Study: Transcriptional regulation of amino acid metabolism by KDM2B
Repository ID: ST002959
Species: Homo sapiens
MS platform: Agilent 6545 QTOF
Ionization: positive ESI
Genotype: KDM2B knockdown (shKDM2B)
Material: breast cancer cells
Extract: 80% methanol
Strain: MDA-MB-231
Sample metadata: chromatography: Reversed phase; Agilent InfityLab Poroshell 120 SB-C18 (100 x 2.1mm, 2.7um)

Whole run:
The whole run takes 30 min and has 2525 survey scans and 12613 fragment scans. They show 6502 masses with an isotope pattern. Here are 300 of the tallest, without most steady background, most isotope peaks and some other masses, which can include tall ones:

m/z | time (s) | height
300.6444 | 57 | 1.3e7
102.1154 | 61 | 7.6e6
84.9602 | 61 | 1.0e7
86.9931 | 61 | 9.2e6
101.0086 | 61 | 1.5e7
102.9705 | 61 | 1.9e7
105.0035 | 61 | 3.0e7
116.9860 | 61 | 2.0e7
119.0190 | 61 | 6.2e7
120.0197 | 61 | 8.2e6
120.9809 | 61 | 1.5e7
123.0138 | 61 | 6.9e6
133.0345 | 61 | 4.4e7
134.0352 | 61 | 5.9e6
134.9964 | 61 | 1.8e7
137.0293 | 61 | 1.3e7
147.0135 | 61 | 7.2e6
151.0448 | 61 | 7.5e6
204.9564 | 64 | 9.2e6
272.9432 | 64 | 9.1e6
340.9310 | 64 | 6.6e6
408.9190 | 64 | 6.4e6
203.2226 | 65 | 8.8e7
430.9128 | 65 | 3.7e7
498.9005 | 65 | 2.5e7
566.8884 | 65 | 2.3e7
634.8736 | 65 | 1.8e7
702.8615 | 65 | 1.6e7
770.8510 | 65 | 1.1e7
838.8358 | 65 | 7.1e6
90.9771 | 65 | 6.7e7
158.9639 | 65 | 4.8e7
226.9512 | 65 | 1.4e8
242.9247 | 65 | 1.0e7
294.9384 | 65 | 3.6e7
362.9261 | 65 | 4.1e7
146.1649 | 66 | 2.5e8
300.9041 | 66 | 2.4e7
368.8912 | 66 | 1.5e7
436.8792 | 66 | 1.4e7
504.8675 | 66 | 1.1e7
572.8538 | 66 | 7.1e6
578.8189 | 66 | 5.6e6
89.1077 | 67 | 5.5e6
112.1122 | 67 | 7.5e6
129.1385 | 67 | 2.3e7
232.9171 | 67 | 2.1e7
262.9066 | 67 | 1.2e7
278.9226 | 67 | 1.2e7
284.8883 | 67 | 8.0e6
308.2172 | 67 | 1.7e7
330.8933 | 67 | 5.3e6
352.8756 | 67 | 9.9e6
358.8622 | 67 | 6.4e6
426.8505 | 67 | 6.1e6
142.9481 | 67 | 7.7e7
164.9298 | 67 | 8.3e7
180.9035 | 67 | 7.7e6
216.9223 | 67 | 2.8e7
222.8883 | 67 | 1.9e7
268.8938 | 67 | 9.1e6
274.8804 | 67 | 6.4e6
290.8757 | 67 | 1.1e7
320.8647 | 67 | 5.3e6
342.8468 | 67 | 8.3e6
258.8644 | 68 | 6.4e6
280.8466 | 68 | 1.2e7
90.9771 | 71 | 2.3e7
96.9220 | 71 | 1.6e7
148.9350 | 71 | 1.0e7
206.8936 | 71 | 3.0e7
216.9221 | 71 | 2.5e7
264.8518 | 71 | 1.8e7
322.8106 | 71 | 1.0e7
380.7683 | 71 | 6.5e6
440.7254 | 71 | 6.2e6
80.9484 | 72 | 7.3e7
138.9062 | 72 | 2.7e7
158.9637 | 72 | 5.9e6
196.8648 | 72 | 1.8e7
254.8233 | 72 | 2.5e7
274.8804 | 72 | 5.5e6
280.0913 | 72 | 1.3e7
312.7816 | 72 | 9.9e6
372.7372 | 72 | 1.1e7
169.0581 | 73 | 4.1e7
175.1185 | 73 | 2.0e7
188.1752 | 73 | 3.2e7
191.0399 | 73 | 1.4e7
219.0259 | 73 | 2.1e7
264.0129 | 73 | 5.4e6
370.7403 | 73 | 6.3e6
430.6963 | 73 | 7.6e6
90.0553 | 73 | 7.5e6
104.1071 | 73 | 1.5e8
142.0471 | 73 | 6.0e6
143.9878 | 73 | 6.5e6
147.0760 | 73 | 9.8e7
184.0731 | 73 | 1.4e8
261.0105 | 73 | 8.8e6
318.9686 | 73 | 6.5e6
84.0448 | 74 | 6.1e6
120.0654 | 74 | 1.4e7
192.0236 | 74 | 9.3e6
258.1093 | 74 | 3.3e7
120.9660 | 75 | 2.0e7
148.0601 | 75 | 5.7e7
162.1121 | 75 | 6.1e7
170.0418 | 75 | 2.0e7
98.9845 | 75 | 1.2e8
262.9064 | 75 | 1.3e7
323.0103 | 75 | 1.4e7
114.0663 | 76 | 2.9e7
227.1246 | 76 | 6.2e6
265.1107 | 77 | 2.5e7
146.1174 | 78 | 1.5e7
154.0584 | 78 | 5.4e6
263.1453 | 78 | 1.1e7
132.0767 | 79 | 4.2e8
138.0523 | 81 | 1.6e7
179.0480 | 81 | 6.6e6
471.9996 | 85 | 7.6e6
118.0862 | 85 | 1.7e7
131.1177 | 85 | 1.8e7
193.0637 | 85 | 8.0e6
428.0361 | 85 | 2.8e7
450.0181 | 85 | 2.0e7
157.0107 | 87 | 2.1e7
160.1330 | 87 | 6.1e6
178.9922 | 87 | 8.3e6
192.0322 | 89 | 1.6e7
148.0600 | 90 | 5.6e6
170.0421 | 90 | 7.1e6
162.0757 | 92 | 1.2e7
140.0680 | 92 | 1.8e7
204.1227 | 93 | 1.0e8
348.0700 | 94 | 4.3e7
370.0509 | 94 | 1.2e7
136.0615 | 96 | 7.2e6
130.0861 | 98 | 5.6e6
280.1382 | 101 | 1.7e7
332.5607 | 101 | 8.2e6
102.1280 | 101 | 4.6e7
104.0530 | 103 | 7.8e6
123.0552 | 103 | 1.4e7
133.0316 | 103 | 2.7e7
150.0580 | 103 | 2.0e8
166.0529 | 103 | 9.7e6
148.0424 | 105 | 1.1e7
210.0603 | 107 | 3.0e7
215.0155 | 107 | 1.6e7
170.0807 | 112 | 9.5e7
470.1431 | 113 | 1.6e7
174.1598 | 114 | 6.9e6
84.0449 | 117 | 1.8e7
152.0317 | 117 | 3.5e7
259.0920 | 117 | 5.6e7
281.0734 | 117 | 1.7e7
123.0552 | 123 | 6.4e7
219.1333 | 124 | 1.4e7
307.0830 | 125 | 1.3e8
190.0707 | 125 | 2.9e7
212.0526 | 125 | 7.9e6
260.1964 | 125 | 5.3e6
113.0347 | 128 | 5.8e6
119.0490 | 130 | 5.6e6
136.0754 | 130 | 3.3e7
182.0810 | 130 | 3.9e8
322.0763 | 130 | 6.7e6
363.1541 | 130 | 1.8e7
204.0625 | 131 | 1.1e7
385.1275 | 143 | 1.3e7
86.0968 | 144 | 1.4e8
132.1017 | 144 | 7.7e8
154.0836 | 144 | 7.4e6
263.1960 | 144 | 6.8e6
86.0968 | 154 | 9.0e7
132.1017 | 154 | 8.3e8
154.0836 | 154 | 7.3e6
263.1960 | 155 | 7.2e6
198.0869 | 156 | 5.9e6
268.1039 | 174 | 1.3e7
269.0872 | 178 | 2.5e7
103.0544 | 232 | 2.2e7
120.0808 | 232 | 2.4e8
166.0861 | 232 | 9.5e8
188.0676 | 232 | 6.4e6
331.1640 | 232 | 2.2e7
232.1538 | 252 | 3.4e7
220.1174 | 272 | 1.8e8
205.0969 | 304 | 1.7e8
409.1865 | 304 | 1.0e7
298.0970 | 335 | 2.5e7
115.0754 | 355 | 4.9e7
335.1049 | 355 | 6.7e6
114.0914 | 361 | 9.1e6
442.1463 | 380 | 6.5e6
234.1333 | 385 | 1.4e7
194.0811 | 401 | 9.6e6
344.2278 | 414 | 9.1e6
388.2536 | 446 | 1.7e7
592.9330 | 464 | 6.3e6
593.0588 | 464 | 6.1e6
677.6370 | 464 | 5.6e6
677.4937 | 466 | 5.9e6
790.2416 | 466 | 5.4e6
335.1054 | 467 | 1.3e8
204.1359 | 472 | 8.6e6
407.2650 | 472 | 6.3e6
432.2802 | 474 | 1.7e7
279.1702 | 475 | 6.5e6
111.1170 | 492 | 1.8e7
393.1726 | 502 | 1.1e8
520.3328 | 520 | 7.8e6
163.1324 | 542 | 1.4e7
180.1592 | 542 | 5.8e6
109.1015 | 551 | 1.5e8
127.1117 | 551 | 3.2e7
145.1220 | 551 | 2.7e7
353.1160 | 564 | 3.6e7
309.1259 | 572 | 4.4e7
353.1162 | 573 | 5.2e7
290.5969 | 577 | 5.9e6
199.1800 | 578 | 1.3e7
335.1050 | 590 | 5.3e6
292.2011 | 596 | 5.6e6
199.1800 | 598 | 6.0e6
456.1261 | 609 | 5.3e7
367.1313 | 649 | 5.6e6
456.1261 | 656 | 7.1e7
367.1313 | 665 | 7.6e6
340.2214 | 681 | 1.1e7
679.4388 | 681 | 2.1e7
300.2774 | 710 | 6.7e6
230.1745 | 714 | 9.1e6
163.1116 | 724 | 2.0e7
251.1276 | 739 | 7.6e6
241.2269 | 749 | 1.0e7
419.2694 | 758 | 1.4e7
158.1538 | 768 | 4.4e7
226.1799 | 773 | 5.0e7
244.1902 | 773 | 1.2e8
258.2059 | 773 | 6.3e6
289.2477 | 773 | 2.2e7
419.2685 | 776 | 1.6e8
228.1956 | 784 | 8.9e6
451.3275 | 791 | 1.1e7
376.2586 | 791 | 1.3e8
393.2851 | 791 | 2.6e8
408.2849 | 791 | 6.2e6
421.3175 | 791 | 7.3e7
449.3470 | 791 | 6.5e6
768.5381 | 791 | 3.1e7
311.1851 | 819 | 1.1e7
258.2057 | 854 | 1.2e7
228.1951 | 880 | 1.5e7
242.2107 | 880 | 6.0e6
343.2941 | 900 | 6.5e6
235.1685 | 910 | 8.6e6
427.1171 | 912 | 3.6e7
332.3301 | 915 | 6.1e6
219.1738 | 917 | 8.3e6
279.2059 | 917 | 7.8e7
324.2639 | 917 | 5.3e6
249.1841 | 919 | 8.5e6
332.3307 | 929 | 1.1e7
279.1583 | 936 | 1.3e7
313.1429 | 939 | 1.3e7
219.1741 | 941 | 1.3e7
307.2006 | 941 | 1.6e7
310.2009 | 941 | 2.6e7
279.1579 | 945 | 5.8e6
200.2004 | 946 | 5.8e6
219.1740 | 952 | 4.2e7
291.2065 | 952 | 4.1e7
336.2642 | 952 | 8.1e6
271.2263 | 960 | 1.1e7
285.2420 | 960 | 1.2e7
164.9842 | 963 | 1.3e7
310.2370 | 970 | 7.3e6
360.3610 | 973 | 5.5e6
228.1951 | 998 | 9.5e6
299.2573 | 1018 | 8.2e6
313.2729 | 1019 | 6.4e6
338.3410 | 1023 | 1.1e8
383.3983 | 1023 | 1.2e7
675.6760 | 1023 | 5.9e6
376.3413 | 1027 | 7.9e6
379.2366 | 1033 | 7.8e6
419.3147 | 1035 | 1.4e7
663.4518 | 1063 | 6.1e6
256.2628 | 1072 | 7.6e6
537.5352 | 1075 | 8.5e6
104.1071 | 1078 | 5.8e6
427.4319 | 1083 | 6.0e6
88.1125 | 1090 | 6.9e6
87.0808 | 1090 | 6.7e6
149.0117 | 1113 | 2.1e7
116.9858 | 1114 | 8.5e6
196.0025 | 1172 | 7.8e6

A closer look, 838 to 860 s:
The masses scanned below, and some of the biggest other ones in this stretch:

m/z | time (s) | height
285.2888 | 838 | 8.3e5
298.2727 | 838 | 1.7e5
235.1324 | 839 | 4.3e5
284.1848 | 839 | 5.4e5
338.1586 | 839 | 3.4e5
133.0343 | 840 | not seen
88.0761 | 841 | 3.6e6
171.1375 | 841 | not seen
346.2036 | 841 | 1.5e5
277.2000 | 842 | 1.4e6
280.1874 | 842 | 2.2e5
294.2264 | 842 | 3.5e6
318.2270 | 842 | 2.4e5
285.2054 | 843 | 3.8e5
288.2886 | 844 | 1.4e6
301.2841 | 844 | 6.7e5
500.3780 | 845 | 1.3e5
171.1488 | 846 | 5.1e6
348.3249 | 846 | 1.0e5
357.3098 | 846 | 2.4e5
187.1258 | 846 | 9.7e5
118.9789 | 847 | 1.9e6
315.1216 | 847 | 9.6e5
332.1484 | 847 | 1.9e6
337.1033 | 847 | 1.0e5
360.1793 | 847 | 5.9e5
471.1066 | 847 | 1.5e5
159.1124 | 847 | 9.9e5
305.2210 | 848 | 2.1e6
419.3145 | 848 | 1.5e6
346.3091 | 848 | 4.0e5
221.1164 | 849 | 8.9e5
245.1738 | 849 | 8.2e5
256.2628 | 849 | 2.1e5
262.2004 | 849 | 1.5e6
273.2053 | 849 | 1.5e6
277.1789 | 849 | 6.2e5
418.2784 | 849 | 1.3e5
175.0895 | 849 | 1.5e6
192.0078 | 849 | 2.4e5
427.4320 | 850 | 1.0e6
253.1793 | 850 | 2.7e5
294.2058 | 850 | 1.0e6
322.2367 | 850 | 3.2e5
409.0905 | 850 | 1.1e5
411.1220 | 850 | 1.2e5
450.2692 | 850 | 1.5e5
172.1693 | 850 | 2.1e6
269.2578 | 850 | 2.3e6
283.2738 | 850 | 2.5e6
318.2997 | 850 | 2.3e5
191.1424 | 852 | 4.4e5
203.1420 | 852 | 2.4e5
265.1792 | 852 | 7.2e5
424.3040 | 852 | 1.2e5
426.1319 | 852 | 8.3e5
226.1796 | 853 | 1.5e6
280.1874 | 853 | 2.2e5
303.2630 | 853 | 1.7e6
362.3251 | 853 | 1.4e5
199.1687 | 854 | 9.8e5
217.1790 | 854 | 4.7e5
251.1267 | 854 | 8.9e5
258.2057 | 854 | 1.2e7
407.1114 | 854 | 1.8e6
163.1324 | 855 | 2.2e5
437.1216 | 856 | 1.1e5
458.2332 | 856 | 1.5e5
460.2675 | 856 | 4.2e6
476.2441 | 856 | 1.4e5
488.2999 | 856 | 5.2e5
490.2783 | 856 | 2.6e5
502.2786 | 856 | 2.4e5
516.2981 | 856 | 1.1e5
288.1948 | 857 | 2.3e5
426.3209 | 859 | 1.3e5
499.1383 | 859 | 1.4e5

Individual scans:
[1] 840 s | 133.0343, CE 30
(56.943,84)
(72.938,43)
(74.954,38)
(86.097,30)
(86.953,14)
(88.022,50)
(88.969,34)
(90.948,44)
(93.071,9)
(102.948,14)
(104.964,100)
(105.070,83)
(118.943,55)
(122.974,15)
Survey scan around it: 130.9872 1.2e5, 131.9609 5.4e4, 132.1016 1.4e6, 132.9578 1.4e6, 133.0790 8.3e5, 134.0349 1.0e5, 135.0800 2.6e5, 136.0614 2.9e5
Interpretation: Likely inorganic or metal-containing ion.

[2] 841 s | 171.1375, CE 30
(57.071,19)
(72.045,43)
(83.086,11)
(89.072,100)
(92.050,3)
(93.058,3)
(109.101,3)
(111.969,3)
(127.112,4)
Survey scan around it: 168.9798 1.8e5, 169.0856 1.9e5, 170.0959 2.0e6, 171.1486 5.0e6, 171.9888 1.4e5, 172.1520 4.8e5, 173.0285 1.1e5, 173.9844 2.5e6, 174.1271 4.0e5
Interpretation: C10H19O2+; most likely C10H18O2 as [M+H]+. No structure assigned.

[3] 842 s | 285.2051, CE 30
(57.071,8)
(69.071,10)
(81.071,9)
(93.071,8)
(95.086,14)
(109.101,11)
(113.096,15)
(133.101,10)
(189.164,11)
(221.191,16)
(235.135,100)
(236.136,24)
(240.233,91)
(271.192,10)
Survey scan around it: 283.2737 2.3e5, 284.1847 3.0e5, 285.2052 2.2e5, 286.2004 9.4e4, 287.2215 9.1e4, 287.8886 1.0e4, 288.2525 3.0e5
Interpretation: C16H29O4+; most likely C16H28O4 as [M+H]+. No structure assigned. Much of the strong signal is not assigned to this ion.

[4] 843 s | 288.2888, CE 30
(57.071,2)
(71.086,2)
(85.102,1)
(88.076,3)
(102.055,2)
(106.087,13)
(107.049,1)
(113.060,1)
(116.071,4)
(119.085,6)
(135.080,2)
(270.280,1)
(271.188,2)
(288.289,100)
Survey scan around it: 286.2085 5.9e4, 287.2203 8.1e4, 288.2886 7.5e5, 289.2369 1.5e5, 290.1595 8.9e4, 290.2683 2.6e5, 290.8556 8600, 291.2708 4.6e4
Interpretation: The ion is C17H38NO2+.
Fragment ions: 288.289 C17H38NO2+ precursor | 270.280 C17H36NO+ (H2O lost) | 106.087 C4H12NO2+ | 88.076 C4H10NO+ | 85.102 C6H13+ | 71.086 C5H11+ | 57.071 C4H9+

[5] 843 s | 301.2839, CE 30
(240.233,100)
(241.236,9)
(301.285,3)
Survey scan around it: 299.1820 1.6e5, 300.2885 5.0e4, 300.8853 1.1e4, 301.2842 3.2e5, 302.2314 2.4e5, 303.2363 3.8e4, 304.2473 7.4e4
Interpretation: [M+H]+ of C17H36N2O2; probably lauramidopropyl dimethylamine oxide, CCCCCCCCCCCC(=O)NCCC[N+](C)(C)[O-] or a near isomer. Likely class: Fatty Acyls.
Fragment ions: 301.285 C17H37N2O2+ precursor | 240.233 C15H30NO+ (C2H7NO lost)

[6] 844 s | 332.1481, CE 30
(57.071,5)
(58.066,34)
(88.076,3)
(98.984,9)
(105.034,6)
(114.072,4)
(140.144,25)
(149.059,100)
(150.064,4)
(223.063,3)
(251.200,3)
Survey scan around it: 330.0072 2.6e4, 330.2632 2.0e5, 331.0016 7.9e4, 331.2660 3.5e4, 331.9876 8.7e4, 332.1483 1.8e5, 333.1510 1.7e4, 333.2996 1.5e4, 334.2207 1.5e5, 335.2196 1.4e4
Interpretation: Ion formula probably C18H22NO5+.

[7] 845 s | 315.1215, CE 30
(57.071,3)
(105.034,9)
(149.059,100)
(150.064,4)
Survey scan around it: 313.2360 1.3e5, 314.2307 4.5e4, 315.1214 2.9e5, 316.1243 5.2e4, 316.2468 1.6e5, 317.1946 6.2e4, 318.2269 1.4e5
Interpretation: Comes out with scan 6, and the two masses fit one molecule, C18H18O5, as [M+NH4]+ there and [M+H]+ here. [M+H]+ of C18H18O5, probably Diethylene glycol dibenzoate, O=C(OCCOCCOC(=O)c1ccccc1)c1ccccc1.
Candidates for C18H18O5 [M+H]+, with the chance of each: Diethylene glycol dibenzoate, O=C(OCCOCCOC(=O)c1ccccc1)c1ccccc1: 0.83 | other: 0.17
Fragment ions: 149.059 C9H9O2+ (*CCOC(=O)c1ccccc1) | 105.034 C7H5O+ benzoyl

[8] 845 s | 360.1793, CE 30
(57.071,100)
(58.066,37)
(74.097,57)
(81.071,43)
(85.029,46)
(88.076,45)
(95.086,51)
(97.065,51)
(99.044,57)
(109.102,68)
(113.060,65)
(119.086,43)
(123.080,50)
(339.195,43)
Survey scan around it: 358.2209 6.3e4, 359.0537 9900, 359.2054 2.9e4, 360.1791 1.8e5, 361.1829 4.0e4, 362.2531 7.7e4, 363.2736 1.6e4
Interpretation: Ion formula probably C20H26NO5+. A better scan would help confirm this.
Fragment ions: 123.080 C8H11O+ | 119.086 C9H11+ | 113.060 C6H9O2+ | 109.102 C8H13+ | 99.044 C5H7O2+ | 97.065 C6H9O+ | 95.086 C7H11+ | 88.076 C4H10NO+ | 85.029 C4H5O2+ | 81.071 C6H9+ | 74.097 C4H12N+ | 58.066 C3H8N+ | 57.071 C4H9+

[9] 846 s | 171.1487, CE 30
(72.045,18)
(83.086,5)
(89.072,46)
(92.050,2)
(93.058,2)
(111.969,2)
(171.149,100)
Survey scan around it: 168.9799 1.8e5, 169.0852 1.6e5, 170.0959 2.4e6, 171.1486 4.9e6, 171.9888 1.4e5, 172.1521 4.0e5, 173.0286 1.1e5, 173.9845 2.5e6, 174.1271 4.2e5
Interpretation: Tentatively 3-Cyclohexyl-1,1-dimethylurea, CN(C)C(=O)NC1CCCCC1 (C9H18N2O, [M+H]+).
Candidates for C9H18N2O [M+H]+, with the chance of each: 3-Cyclohexyl-1,1-dimethylurea, CN(C)C(=O)NC1CCCCC1: 0.66 | other: 0.34
Fragment ions: 171.149 C9H19N2O+ precursor | 89.072 C3H9N2O+ (C6H10 lost) | 83.086 C6H11+ (C3H8N2O lost) | 72.045 C3H6NO+ (C6H13N lost)

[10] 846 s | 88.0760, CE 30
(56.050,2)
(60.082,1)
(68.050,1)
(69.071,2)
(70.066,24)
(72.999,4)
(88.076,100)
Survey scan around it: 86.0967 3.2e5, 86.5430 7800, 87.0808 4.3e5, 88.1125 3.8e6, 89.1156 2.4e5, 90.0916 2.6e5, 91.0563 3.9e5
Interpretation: The ion is C4H10NO+.
Candidates, with the chance of each: Diethanolamine, OCCNCCO as [M+H-H2O]+: 0.28 | 1,2-dimethylaziridin-2-ol, CN1CC1(C)O as [M+H]+: 0.05 | 2-(1-Aziridinyl)ethanol, OCCN1CC1 as [M+H]+: 0.04 | other: 0.63
Fragment ions: 88.076 C4H10NO+ precursor | 70.066 C4H8N+ (H2O lost) | 60.082 C3H10N+ (CO lost) | 56.050 C3H6N+ (CH4O lost)

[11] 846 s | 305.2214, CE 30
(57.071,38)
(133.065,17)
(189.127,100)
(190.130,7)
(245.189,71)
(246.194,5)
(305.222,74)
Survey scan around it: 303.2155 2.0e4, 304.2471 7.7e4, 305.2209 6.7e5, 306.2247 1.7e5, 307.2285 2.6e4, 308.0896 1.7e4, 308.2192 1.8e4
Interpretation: Ion formula probably C18H29N2O2+. Another ion of the same compound would help confirm this.

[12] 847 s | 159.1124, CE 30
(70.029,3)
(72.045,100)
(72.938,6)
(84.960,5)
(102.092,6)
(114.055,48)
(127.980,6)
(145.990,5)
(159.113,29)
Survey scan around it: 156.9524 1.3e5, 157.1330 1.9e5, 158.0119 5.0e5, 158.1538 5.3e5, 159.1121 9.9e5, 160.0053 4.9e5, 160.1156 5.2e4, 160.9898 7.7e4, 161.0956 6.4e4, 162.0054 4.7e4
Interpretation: Tentatively N,N-dimethylmorpholine-4-carboxamide, CN(C)C(=O)N1CCOCC1 (C7H14N2O2, [M+H]+).
Candidates for C7H14N2O2 [M+H]+, with the chance of each: N,N-dimethylmorpholine-4-carboxamide, CN(C)C(=O)N1CCOCC1: 0.55 | other: 0.45
Fragment ions: 159.113 C7H15N2O2+ precursor | 114.055 C5H8NO2+ (C2H7N lost) | 102.092 C5H12NO+ (C2H3NO lost) | 72.045 C3H6NO+ (C4H9NO lost)

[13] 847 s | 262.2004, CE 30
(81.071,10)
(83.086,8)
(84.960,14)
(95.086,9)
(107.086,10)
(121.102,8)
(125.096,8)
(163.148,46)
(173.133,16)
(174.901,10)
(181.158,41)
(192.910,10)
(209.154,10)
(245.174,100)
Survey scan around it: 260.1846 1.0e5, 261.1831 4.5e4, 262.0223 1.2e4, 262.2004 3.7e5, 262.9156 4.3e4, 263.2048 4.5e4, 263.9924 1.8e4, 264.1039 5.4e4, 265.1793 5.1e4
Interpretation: The ion is C13H28NO4+.

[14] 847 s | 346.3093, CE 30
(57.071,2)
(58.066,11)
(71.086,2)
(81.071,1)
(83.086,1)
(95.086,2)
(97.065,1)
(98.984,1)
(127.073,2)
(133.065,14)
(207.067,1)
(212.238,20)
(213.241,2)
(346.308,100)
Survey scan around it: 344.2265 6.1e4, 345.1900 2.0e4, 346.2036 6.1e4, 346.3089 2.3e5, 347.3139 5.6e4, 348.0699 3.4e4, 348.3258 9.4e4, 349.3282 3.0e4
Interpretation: Low-mass fragments fit 97.065 C6H9O+, 95.086 C7H11+, 81.071 C6H9+, 71.086 C5H11+.

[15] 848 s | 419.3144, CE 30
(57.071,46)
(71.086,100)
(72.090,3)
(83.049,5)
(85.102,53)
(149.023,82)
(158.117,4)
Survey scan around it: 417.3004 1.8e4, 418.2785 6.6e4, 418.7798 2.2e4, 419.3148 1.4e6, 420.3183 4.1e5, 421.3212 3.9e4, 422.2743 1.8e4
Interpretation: Low-mass fragments fit 85.102 C6H13+, 71.086 C5H11+.

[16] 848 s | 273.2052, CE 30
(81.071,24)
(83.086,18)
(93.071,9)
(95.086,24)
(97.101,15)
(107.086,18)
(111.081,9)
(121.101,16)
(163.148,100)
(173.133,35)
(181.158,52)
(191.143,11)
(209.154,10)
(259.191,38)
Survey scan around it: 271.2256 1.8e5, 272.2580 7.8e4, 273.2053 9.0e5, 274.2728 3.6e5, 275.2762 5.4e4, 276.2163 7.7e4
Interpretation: C15H29O4+; most likely C15H28O4 as [M+H]+. No structure assigned. Likely class: Fatty Acyls.
Candidates for C15H28O4 [M+H]+, with the chance of each: Dimethyl brassylate, COC(=O)CCCCCCCCCCCC(=O)OC: 0.15 | other: 0.85
Fragment ions: 259.191 C14H27O4+ (CH2 lost) | 209.154 C13H21O2+ | 191.143 C13H19O+ | 173.133 C13H17+ | 163.148 C12H19+ | 121.101 C9H13+ | 111.081 C7H11O+ | 107.086 C8H11+ | 97.101 C7H13+ | 95.086 C7H11+ | 93.071 C7H9+ | 83.086 C6H11+ | 81.071 C6H9+

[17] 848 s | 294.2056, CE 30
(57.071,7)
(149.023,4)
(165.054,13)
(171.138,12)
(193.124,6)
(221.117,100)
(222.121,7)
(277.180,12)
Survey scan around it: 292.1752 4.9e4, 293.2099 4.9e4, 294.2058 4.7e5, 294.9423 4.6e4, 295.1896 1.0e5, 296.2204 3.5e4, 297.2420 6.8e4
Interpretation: The ion is C17H28NO3+. Another ion of the same compound would help confirm this.

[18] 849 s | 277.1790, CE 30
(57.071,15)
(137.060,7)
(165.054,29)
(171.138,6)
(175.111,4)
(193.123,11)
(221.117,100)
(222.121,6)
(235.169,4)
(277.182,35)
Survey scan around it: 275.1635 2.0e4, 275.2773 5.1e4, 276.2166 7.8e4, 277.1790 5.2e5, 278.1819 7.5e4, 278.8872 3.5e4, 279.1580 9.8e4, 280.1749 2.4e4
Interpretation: C17H25O3+; most likely C17H24O3 as [M+H]+. No structure assigned.

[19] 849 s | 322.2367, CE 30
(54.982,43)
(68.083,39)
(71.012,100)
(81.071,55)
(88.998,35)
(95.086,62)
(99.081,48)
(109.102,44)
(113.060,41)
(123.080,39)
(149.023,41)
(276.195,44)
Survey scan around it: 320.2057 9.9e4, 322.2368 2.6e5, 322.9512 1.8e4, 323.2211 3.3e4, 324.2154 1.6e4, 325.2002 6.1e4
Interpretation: The ion is C19H32NO3+.
Fragment ions: 149.023 C8H5O3+ | 123.080 C8H11O+ | 113.060 C6H9O2+ | 109.102 C8H13+ | 99.081 C6H11O+ | 95.086 C7H11+ | 81.071 C6H9+

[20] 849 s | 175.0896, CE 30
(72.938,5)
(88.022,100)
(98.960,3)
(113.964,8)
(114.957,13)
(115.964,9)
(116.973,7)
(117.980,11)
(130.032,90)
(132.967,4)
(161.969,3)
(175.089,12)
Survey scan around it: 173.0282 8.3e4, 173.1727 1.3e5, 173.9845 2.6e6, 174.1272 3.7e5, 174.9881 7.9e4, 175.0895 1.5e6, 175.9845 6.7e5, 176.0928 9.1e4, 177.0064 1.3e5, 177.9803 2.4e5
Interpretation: C7H15N2OS+; most likely C7H14N2OS as [M+H]+. No structure assigned.
Candidates for C7H14N2OS [M+H]+, with the chance of each: N,N-dimethylmorpholine-4-carbothioamide, CN(C)C(=S)N1CCOCC1: 0.36 | other: 0.64
Fragment ions: 175.089 C7H15N2OS+ precursor | 130.032 C5H8NOS+ (C2H7N lost) | 88.022 C3H6NS+ (C4H9NO lost)

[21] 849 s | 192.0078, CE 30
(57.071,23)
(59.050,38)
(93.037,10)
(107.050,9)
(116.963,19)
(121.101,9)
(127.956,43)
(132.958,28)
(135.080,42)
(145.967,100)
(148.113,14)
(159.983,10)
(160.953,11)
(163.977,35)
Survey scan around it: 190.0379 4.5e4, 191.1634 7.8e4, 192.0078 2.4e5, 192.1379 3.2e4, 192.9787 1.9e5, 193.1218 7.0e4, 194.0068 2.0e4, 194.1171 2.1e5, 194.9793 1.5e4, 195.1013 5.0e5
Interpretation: Likely inorganic or metal-containing ion.

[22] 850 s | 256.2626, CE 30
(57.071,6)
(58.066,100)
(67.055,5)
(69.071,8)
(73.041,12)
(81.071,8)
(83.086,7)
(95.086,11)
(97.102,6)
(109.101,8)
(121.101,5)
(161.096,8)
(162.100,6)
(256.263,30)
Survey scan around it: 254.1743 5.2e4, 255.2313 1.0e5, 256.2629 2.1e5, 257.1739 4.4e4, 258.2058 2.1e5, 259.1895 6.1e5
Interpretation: The ion is C16H34NO+.
Fragment ions: 256.263 C16H34NO+ precursor | 121.101 C9H13+ | 109.101 C8H13+ | 97.102 C7H13+ | 95.086 C7H11+ | 83.086 C6H11+ | 81.071 C6H9+ | 69.071 C5H9+ | 67.055 C5H7+ | 57.071 C4H9+

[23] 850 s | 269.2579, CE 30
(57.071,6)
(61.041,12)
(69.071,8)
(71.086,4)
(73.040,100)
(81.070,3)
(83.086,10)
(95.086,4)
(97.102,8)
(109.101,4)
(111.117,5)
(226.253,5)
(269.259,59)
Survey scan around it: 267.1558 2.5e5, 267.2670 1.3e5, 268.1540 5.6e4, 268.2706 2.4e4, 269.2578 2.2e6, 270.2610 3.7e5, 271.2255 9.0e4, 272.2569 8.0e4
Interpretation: C16H33N2O+; most likely C16H32N2O as [M+H]+. No structure assigned.
Fragment ions: 269.259 C16H33N2O+ precursor | 226.253 C15H32N+ (HNCO lost) | 111.117 C8H15+ | 97.102 C7H13+ | 95.086 C7H11+ | 83.086 C6H11+ | 73.040 C2H5N2O+ | 69.071 C5H9+ | 57.071 C4H9+

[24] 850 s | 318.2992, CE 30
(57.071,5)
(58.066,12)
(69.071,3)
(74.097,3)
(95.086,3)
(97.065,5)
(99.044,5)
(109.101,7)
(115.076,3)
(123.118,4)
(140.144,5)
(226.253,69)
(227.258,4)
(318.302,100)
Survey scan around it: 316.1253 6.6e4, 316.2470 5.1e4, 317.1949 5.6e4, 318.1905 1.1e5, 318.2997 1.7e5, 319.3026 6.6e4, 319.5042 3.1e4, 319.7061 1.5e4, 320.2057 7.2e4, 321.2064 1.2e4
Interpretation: Ion formula probably C18H40NO3+. The call may need more than this one scan.
Fragment ions: 318.302 C18H40NO3+ precursor | 226.253 C15H32N+ (C3H8O3 lost) | 140.144 C9H18N+ | 123.118 C9H15+ | 115.076 C6H11O2+ | 109.101 C8H13+ | 99.044 C5H7O2+ | 97.065 C6H9O+ | 95.086 C7H11+ | 74.097 C4H12N+ | 58.066 C3H8N+ | 57.071 C4H9+

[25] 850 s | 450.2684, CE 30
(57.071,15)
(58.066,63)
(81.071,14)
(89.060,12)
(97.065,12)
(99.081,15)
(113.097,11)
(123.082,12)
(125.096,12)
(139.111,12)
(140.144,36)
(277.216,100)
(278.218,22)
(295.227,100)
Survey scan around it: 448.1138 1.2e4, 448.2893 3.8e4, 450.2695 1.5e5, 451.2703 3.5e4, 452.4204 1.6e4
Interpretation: Low-mass fragments fit 140.144 C9H18N+, 125.096 C8H13O+, 113.097 C7H13O+, 99.081 C6H11O+, 97.065 C6H9O+, 89.060 C4H9O2+, 81.071 C6H9+.

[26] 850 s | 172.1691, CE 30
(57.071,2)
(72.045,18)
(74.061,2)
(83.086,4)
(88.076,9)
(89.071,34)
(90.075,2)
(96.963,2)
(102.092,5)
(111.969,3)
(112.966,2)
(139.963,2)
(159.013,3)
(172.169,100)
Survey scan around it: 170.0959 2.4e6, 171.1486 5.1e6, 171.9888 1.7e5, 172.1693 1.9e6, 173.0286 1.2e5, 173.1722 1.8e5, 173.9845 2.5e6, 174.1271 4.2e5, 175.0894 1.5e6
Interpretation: Low-mass fragments fit 102.092 C5H12NO+, 88.076 C4H10NO+, 83.086 C6H11+, 74.061 C3H8NO+, 72.045 C3H6NO+.

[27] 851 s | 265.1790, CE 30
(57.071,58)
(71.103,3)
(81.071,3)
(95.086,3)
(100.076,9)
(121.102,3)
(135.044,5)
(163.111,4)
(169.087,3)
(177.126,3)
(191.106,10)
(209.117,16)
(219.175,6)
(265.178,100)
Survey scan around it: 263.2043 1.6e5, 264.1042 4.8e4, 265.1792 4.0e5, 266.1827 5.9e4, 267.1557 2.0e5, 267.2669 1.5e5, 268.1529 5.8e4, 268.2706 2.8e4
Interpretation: Precursor loses CH2O2 to 219.175, C4H8 to 209.117. Low-mass fragments fit 169.087 C9H13O3+, 100.076 C5H10NO+, 95.086 C7H11+, 81.071 C6H9+.

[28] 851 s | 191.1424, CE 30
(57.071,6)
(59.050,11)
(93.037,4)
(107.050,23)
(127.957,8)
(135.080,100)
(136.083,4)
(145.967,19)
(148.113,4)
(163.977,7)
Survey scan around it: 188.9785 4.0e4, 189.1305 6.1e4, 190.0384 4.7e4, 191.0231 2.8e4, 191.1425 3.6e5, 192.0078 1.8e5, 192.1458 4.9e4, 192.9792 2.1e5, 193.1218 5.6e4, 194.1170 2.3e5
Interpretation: C13H19O+; most likely C13H18O as [M+H]+. No structure assigned.
Fragment ions: 135.080 C9H11O+ (C4H8 lost) | 107.050 C7H7O+ (C6H12 lost) | 59.050 C3H7O+ | 57.071 C4H9+

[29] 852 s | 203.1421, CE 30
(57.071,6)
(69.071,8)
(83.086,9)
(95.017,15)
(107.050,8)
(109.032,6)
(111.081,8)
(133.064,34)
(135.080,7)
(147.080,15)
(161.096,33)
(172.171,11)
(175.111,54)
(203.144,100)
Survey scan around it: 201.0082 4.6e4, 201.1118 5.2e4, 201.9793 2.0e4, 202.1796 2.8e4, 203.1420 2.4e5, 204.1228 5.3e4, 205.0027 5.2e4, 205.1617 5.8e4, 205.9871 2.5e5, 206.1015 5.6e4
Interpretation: Ion formula probably C14H19O+.
Fragment ions: 203.144 C14H19O+ precursor | 161.096 C11H13O+ (C3H6 lost) | 147.080 C10H11O+ (C4H8 lost) | 135.080 C9H11O+ (C5H8 lost) | 133.064 C9H9O+ (C5H10 lost) | 111.081 C7H11O+ (C7H8 lost) | 107.050 C7H7O+ (C7H12 lost) | 83.086 C6H11+ | 69.071 C5H9+ | 57.071 C4H9+

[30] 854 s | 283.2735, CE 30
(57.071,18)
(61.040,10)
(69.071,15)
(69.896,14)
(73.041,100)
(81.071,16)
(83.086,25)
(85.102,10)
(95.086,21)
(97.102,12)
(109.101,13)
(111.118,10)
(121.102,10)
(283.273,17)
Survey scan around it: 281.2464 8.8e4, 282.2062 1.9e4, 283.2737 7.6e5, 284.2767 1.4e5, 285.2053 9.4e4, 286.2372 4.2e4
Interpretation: C17H35N2O+; most likely C17H34N2O as [M+H]+. No structure assigned.
Candidates for C17H34N2O [M+H]+, with the chance of each: [(Z)-hexadec-7-enyl]urea, CCCCCCCCC=CCCCCCCNC(N)=O: 0.46 | other: 0.54
Fragment ions: 283.273 C17H35N2O+ precursor | 121.102 C9H13+ | 111.118 C8H15+ | 109.101 C8H13+ | 97.102 C7H13+ | 95.086 C7H11+ | 85.102 C6H13+ | 83.086 C6H11+ | 81.071 C6H9+ | 73.041 C2H5N2O+ | 69.071 C5H9+ | 57.071 C4H9+

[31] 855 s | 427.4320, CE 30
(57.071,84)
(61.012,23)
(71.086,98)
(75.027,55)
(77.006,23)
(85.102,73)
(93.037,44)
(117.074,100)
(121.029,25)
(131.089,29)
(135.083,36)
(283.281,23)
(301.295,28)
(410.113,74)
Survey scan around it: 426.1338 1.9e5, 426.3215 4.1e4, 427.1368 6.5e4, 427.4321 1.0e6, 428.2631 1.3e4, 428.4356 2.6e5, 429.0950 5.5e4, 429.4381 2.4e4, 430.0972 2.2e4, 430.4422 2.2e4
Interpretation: Low-mass fragments fit 85.102 C6H13+, 71.086 C5H11+.

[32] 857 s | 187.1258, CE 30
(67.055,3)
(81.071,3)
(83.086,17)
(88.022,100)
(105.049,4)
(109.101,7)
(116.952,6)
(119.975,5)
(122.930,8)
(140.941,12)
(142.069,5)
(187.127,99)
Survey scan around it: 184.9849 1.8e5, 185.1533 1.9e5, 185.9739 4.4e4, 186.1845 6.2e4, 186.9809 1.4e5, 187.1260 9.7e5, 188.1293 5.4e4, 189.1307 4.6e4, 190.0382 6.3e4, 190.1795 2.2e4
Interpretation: Tentatively 3-cyclohexyl-1,1-dimethylthiourea, CN(C)C(=S)NC1CCCCC1 (C9H18N2S, [M+H]+).
Candidates for C9H18N2S [M+H]+, with the chance of each: 3-cyclohexyl-1,1-dimethylthiourea, CN(C)C(=S)NC1CCCCC1: 0.62 | other: 0.38
Fragment ions: 187.127 C9H19N2S+ precursor | 142.069 C7H12NS+ (C2H7N lost) | 109.101 C8H13+ (CH6N2S lost) | 105.049 C3H9N2S+ (C6H10 lost) | 88.022 C3H6NS+ (C6H13N lost) | 83.086 C6H11+

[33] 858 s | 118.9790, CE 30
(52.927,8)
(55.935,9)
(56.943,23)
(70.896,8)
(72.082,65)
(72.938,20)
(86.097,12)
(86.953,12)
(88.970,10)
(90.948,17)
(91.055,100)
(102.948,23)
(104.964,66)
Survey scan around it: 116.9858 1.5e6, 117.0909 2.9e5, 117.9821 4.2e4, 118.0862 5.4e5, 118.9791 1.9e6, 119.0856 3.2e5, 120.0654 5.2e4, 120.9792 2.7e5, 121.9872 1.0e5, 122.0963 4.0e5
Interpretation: Likely inorganic or metal-containing ion. A better scan would help confirm this.

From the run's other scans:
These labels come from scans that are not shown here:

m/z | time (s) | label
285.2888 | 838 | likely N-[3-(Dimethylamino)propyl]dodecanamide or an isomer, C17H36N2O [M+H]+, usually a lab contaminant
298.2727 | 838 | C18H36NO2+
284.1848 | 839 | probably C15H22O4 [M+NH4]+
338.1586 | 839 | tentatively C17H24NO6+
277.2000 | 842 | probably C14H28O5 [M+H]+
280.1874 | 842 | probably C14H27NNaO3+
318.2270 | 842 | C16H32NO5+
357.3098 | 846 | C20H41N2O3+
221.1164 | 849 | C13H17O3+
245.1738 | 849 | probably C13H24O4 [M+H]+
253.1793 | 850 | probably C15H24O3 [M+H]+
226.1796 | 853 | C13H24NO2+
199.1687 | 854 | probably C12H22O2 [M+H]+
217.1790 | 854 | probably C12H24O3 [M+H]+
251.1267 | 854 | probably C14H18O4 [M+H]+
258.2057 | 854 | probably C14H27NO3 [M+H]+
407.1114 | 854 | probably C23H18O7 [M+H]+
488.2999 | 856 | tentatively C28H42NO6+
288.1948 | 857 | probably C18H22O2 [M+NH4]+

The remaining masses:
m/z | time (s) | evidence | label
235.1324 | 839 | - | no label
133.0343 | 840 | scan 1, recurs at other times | probably an inorganic or metal-containing ion (not in the survey scan, so doubtful) (perhaps background, or a peak's tail)
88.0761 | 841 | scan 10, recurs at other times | C4H10NO+ (perhaps background, or a peak's tail)
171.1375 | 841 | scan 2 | probably C10H18O2 [M+H]+ (not in the survey scan, so doubtful)
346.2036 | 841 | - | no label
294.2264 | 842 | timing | probably [M+NH4]+ of the molecule that gives 277.2000 (C14H28O5)
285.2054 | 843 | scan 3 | probably C16H28O4 [M+H]+ (the spectrum may be mixed)
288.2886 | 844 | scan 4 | C17H38NO2+
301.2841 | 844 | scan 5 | likely lauramidopropyl dimethylamine oxide or an isomer, C17H36N2O2 [M+H]+, usually a lab contaminant
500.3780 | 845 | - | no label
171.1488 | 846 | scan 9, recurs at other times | tentatively 3-Cyclohexyl-1,1-dimethylurea, C9H18N2O [M+H]+ (perhaps background, or a peak's tail)
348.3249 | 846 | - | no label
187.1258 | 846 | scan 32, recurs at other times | tentatively 3-cyclohexyl-1,1-dimethylthiourea, C9H18N2S [M+H]+ (perhaps background, or a peak's tail)
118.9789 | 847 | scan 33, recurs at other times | probably an inorganic or metal-containing ion (perhaps background, or a peak's tail)
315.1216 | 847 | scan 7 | likely Diethylene glycol dibenzoate, C18H18O5 [M+H]+, usually a lab contaminant
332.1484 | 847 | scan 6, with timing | probably [M+NH4]+ of the molecule that gives 315.1216 (likely Diethylene glycol dibenzoate), usually a lab contaminant
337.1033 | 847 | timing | probably [M+Na]+ of the molecule that gives 315.1216 (likely Diethylene glycol dibenzoate), usually a lab contaminant
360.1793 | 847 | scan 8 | tentatively C20H26NO5+
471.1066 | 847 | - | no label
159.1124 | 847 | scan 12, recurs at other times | tentatively N,N-dimethylmorpholine-4-carboxamide, C7H14N2O2 [M+H]+ (perhaps background, or a peak's tail)
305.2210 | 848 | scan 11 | tentatively C18H29N2O2+
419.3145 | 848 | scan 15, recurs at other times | no label (perhaps background, or a peak's tail)
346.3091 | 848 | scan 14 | no label
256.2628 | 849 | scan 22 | C16H34NO+
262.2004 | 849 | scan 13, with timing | probably [M+NH4]+ of the molecule that gives 245.1738 (C13H24O4)
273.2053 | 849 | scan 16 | probably C15H28O4 [M+H]+
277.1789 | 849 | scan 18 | probably C17H24O3 [M+H]+
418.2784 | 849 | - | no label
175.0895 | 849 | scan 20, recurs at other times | probably C7H14N2OS [M+H]+ (perhaps background, or a peak's tail)
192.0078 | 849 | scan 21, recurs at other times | probably an inorganic or metal-containing ion (perhaps background, or a peak's tail)
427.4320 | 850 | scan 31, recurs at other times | no label (perhaps background, or a peak's tail)
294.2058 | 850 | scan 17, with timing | probably [M+NH4]+ of the molecule that gives 277.1789 (C17H24O3)
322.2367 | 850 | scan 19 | C19H32NO3+
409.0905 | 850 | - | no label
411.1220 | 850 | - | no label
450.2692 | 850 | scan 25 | no label
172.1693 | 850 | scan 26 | no label
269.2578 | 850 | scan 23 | probably C16H32N2O [M+H]+
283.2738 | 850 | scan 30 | probably C17H34N2O [M+H]+
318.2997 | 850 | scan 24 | tentatively C18H40NO3+
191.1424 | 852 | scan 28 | probably C13H18O [M+H]+
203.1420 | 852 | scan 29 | tentatively C14H19O+
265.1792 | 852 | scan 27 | no label
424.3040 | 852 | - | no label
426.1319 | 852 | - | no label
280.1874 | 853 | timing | probably [M+Na]+ of the molecule that gives 258.2057 (C14H27NO3)
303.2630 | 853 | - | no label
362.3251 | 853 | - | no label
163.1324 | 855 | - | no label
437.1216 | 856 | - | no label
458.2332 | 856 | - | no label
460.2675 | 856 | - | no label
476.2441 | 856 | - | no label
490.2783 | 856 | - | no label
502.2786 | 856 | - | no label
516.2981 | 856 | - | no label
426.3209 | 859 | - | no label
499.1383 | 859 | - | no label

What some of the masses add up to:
- At 842 s, 2 masses probably come from one molecule, C14H28O5: 277.2000 [M+H]+ and 294.2264 [M+NH4]+.
- At 847 s, 3 masses probably come from one molecule, likely Diethylene glycol dibenzoate (C18H18O5), usually a lab contaminant: 315.1216 [M+H]+, 337.1033 [M+Na]+ and 332.1484 [M+NH4]+.
- At 849 s, 2 masses probably come from one molecule, C17H24O3: 277.1789 [M+H]+ and 294.2058 [M+NH4]+.
- At 849 s, 2 masses probably come from one molecule, C13H24O4: 245.1738 [M+H]+ and 262.2004 [M+NH4]+.
- At 854 s, 2 masses probably come from one molecule, C14H27NO3: 258.2057 [M+H]+ and 280.1874 [M+Na]+.